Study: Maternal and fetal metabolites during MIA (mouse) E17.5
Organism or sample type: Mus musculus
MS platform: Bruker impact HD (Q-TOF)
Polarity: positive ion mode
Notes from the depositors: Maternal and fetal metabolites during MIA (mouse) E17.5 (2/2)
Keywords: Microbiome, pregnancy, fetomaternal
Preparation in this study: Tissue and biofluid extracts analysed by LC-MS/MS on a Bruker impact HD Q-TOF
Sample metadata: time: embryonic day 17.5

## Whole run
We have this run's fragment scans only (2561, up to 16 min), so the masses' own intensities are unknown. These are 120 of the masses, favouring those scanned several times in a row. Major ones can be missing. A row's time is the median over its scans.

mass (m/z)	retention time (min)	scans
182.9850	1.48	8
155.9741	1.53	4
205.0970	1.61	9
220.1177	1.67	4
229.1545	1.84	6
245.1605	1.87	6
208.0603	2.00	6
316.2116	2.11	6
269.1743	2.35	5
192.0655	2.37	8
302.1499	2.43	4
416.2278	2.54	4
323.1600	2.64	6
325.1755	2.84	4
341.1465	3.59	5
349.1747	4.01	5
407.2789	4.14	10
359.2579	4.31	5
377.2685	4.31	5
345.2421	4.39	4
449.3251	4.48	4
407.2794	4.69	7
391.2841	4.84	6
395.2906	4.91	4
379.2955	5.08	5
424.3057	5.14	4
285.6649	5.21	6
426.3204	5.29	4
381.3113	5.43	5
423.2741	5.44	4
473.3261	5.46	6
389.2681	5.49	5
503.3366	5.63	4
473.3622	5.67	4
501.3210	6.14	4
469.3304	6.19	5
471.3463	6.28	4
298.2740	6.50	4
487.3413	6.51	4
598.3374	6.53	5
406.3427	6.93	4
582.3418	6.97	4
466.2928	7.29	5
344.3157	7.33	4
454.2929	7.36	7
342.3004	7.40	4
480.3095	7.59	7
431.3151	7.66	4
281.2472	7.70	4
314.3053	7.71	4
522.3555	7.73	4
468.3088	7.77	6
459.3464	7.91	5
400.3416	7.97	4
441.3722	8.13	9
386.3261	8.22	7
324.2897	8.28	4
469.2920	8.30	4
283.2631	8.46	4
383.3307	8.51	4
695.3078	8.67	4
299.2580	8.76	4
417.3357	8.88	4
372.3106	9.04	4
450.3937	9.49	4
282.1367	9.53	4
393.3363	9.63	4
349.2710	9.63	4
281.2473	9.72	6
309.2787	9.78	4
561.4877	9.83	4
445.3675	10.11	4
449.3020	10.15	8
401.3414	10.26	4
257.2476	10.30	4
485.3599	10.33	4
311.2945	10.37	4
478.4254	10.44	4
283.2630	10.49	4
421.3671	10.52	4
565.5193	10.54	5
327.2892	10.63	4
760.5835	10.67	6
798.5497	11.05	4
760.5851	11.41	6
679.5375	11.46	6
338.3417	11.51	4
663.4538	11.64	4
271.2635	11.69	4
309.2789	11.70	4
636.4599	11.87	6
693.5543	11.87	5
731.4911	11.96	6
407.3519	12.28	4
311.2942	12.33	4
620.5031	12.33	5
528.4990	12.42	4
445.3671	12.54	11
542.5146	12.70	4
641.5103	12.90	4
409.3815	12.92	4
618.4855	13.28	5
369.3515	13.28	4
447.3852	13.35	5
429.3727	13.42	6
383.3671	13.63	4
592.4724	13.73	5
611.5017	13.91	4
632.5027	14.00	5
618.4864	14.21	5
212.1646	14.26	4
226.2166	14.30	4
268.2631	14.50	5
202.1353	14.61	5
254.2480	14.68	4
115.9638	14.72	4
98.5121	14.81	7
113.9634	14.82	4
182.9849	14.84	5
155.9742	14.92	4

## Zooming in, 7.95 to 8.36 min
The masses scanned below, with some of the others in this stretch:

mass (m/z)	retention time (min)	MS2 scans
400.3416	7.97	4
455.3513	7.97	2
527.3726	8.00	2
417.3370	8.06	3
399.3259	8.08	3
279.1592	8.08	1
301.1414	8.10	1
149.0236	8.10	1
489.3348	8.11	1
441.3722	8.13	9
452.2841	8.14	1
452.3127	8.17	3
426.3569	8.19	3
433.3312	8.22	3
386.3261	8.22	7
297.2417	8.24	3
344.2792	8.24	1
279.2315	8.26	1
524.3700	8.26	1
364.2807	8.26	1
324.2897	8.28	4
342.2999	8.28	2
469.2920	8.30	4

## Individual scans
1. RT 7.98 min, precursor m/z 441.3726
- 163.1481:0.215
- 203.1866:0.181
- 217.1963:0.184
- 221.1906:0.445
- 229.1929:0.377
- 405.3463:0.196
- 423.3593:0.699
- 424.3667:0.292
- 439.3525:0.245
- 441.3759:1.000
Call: Possibly a dimer of the ion at 221.1906. Fragments with one fitting formula: 163.1481 C12H19+. No formula scored well. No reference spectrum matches.

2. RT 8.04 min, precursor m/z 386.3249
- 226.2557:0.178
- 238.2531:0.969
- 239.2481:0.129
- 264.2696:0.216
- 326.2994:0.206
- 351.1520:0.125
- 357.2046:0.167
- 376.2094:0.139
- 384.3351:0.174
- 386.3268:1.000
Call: Tentative composition C22H44NO4+. This scan alone may not settle the call.

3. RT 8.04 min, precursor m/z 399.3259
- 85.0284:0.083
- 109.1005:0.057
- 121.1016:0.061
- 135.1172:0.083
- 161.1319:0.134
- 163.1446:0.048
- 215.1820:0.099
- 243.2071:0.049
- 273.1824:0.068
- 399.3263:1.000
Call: The ion is C27H43O2+.

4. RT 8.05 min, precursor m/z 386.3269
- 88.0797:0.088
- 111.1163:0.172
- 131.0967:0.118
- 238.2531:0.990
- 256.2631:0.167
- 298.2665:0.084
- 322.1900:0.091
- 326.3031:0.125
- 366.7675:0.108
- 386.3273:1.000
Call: Tentative composition C22H44NO4+.
Peak assignments:
- 386.3273 = C22H44NO4+ precursor
- 256.2631 = C16H34NO+
- 238.2531 = C16H32N+
- 111.1163 = C8H15+

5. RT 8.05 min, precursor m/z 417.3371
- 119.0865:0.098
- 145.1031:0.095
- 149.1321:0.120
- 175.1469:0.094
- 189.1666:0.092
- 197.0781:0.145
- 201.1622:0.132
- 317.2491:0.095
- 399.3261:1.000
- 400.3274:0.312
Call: The ion is C27H45O3+. Class: Steroids and steroid derivatives.
Peak assignments:
- 399.3261 = C27H43O2+ loss of H2O
- 149.1321 = C11H17+
Ranked candidates for C27H44O3 [M+H]+:
- 0.24 Calcitriol, C=C1C(=CC=C2CCCC3(C)C2CCC3C(C)CCCC(C)(C)O)CC(O)CC1O
- 0.10 Secalciferol, C=C1CCC(O)CC1=CC=C1CCCC2(C)C1CCC2C(C)CCC(O)C(C)(C)O
- 0.06 Tacalcitol, C=C1C(=CC=C2CCCC3(C)C2CCC3C(C)CCC(O)C(C)C)CC(O)CC1O
- 0.05 3-hydroxy-5-cholestenoic acid, CC(CCCC(C)C1CCC2C3CC=C4CC(O)CCC4(C)C3CCC12C)C(=O)O
- 0.55 something else

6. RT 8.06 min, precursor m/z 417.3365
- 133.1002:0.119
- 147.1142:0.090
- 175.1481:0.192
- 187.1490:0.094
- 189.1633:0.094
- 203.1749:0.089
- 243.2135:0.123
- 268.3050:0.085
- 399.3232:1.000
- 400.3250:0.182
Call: The ion is C27H45O3+. This scan alone may not settle the call.

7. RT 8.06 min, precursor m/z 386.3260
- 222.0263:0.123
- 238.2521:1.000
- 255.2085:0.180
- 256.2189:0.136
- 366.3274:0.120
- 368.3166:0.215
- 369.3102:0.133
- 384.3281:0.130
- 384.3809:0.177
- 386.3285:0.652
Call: Candidate ion formulas, none certain: C22H44NO4+ 0.90. If right, neutral C22H43NO4, [M+H]+. Under C22H44NO4+: assigned product ions: 368.3166 C22H42NO3+, 238.2521 C16H32N+. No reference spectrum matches.

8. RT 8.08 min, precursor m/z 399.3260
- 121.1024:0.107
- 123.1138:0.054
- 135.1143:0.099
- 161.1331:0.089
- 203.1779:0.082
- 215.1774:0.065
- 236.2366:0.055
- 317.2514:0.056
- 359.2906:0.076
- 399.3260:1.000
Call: Tentative composition C27H43O2+.

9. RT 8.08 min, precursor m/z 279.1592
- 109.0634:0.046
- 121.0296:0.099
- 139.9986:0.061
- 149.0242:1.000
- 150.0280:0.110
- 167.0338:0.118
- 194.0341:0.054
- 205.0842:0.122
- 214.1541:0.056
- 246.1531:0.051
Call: The ion is C16H23O4+. This scan alone may not settle the call.

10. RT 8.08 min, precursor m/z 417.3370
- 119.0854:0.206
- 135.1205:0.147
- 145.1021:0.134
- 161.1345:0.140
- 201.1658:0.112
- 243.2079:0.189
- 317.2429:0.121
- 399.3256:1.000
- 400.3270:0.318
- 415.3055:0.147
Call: The ion is C27H45O3+.

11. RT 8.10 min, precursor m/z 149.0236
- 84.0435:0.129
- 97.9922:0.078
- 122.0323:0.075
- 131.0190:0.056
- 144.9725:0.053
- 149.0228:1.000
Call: Tentative composition C8H5O3+. May be an in-source fragment.

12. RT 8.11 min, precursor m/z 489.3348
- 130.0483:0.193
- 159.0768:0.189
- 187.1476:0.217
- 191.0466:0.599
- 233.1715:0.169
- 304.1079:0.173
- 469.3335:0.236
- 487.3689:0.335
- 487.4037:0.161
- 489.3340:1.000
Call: Fragments with one fitting formula: 159.0768 C6H11N2O3+. No formula scored well. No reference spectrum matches.

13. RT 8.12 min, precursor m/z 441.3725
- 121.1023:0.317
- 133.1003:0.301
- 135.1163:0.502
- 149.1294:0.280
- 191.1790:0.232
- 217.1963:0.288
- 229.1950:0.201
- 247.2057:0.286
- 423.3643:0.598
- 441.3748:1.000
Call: The ion is C30H49O2+.

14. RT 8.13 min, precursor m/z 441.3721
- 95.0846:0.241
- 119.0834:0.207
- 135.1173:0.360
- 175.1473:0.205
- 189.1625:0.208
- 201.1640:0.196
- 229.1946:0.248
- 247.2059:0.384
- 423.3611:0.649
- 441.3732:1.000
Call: The ion is C30H49O2+.
Peak assignments:
- 441.3732 = C30H49O2+ precursor
- 423.3611 = C30H47O+ loss of H2O
- 247.2059 = C17H27O+
- 229.1946 = C17H25+
- 201.1640 = C15H21+
- 175.1473 = C13H19+
- 135.1173 = C10H15+
- 95.0846 = C7H11+
Ranked candidates:
- 0.08 Soyaspongenol C, CC1(C)C=CC2(C)CCC3(C)C(=CCC4C5(C)CCC(O)C(C)(CO)C5CCC43C)C2C1 as [M+H]+
- 0.07 soyasapogenol B, CC1(C)CC(O)C2(C)CCC3(C)C(=CCC4C5(C)CCC(O)C(C)(CO)C5CCC43C)C2C1 as [M+H-H2O]+
- 0.03 Betulinaldehyde, C=C(C)C1CCC2(C=O)CCC3(C)C(CCC4C5(C)CCC(O)C(C)(C)C5CCC43C)C12 as [M+H]+
- 0.82 something else

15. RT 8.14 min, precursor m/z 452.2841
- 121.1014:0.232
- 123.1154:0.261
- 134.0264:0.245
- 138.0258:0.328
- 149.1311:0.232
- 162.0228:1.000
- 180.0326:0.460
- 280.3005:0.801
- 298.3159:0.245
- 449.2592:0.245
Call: Fragments with one fitting formula: 121.1014 C9H13+. No formula scored well. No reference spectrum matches.

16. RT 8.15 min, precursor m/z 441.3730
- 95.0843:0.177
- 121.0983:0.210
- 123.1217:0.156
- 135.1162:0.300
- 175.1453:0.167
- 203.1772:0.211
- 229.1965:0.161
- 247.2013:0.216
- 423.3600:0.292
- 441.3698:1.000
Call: The ion is C30H49O2+.

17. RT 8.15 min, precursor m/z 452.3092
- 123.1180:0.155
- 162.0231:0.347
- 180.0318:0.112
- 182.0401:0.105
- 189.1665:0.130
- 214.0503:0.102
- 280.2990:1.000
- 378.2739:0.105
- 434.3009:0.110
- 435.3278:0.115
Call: No formula scored well. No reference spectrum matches.

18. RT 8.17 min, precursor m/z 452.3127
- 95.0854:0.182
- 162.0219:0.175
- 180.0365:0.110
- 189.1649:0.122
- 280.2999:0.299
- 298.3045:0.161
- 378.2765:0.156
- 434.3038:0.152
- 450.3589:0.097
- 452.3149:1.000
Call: Fragments with one fitting formula: 95.0854 C7H11+. No formula scored well. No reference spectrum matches.

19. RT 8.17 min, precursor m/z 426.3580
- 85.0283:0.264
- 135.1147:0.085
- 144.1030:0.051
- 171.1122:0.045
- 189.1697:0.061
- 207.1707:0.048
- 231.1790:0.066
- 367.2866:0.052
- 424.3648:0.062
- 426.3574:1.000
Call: The ion is C25H48NO4+. This scan alone may not settle the call.

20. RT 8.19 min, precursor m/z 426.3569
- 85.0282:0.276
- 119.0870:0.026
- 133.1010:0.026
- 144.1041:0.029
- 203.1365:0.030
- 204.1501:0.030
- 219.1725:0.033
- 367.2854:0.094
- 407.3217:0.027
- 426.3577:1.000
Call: The ion is C25H48NO4+. Class: Fatty Acyls.
Peak assignments:
- 426.3577 = C25H48NO4+ precursor
- 204.1501 = C14H20O+•
- 133.1010 = C10H13+
- 85.0282 = C4H5O2+

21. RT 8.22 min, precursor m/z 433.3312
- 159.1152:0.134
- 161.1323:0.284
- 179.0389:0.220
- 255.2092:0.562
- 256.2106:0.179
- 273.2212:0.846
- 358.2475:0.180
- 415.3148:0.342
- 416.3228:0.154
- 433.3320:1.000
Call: The ion is C27H45O4+.

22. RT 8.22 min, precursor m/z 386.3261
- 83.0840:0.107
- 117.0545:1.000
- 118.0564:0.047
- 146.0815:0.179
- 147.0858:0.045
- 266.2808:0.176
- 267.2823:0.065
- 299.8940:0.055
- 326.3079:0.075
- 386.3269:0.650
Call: The ion is C22H44NO4+.
Peak assignments:
- 386.3269 = C22H44NO4+ precursor
- 146.0815 = C6H12NO3+
- 117.0545 = C5H9O3+

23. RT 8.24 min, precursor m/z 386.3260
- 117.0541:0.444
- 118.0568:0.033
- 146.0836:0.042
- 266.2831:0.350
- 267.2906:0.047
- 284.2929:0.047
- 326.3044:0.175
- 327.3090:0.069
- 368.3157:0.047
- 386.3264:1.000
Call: The ion is C22H44NO4+.
Peak assignments:
- 386.3264 = C22H44NO4+ precursor
- 368.3157 = C22H42NO3+ loss of H2O
- 326.3044 = C20H40NO2+ loss of C2H4O2
- 266.2831 = C18H36N+
- 117.0541 = C5H9O3+

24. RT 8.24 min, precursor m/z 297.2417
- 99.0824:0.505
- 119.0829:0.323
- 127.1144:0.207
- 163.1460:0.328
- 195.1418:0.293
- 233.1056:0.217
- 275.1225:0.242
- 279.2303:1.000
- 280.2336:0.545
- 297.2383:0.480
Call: The ion is C18H33O3+. Much of the strong signal is not assigned to this ion.

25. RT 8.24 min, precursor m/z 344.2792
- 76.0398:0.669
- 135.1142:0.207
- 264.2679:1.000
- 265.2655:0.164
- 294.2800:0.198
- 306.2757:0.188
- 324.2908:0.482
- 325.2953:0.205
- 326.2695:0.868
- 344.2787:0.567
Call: The ion is C19H38NO4+.
Peak assignments:
- 344.2787 = C19H38NO4+ precursor
- 326.2695 = C19H36NO3+ loss of H2O
- 264.2679 = C18H34N+ loss of CH4O4
- 76.0398 = C2H6NO2+

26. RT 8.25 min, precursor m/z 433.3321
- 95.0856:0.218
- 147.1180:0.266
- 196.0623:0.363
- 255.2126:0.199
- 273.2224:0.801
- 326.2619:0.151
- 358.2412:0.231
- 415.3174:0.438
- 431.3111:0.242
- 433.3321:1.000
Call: The ion is C27H45O4+. This scan alone may not settle the call.

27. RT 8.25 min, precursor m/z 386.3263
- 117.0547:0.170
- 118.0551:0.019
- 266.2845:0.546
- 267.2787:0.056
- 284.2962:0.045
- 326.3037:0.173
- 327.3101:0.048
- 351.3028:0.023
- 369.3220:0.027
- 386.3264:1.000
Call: The ion is C22H44NO4+.
Peak assignments:
- 386.3264 = C22H44NO4+ precursor
- 266.2845 = C18H36N+
- 117.0547 = C5H9O3+

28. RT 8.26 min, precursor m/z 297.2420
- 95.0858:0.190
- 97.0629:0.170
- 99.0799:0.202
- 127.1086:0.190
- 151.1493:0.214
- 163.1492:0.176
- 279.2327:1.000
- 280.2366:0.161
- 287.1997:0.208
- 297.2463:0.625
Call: Fragments with one fitting formula: 95.0858 C7H11+. No formula scored well. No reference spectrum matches.

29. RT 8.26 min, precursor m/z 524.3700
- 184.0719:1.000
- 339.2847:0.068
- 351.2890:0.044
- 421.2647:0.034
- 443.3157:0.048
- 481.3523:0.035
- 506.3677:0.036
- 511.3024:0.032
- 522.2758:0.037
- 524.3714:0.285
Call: Lipid: LPC 18:0 (C26H54NO7P, [M+H]+).
Peak assignments:
- 524.3714 = C26H55NO7P+ precursor

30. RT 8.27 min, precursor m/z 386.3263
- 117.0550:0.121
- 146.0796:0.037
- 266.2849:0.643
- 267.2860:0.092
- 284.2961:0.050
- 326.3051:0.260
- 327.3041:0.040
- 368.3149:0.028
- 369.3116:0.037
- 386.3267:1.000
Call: The ion is C22H44NO4+. Class: Carboxylic acids and derivatives.
Peak assignments:
- 386.3267 = C22H44NO4+ precursor
- 368.3149 = C22H42NO3+ loss of H2O
- 326.3051 = C20H40NO2+ loss of C2H4O2
- 266.2849 = C18H36N+
- 117.0550 = C5H9O3+

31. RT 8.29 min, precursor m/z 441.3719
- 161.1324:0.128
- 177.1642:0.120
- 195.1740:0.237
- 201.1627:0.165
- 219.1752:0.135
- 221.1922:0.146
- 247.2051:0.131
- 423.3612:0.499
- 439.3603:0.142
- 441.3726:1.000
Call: The ion is C30H49O2+.
Peak assignments:
- 441.3726 = C30H49O2+ precursor
- 423.3612 = C30H47O+ loss of H2O
- 247.2051 = C17H27O+
- 201.1627 = C15H21+
- 195.1740 = C13H23O+
- 177.1642 = C13H21+
- 161.1324 = C12H17+

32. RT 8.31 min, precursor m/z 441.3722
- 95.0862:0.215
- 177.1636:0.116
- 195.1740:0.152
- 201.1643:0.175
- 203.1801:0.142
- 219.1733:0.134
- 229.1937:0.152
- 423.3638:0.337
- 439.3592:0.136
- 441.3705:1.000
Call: The ion is C30H49O2+.

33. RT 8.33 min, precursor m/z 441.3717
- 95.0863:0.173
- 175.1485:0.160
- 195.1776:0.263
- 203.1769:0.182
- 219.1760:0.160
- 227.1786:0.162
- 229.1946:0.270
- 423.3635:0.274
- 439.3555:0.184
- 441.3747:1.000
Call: The ion is C30H49O2+.

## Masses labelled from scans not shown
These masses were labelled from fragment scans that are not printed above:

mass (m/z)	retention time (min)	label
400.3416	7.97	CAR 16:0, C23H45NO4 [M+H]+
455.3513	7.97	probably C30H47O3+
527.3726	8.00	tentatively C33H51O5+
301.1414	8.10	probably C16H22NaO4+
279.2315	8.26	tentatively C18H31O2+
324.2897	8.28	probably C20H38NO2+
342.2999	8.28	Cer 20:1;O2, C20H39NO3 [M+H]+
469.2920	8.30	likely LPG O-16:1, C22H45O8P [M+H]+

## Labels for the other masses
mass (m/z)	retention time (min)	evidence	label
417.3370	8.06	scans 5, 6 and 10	C27H45O3+
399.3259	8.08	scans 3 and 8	probably C27H43O2+
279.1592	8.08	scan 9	probably C16H23O4+
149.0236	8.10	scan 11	tentatively C8H5O3+
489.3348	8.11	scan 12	unassigned
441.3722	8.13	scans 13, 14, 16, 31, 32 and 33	probably C30H49O2+
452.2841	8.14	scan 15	unassigned
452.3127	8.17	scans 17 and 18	unassigned
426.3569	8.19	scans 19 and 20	probably C25H48NO4+
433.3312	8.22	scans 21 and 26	probably C27H45O4+
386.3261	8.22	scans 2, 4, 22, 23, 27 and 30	tentatively C22H44NO4+
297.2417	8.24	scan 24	probably C18H33O3+ (the spectrum may be mixed)
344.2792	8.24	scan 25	C19H38NO4+
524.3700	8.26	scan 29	LPC 18:0, C26H54NO7P [M+H]+
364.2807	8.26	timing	probably [M+Na]+ of the molecule that gives 342.2999 (Cer 20:1;O2)

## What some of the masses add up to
- At 8.28 min, 2 masses probably come from one molecule, Cer 20:1;O2 (C20H39NO3): 342.2999 [M+H]+ and 364.2807 [M+Na]+.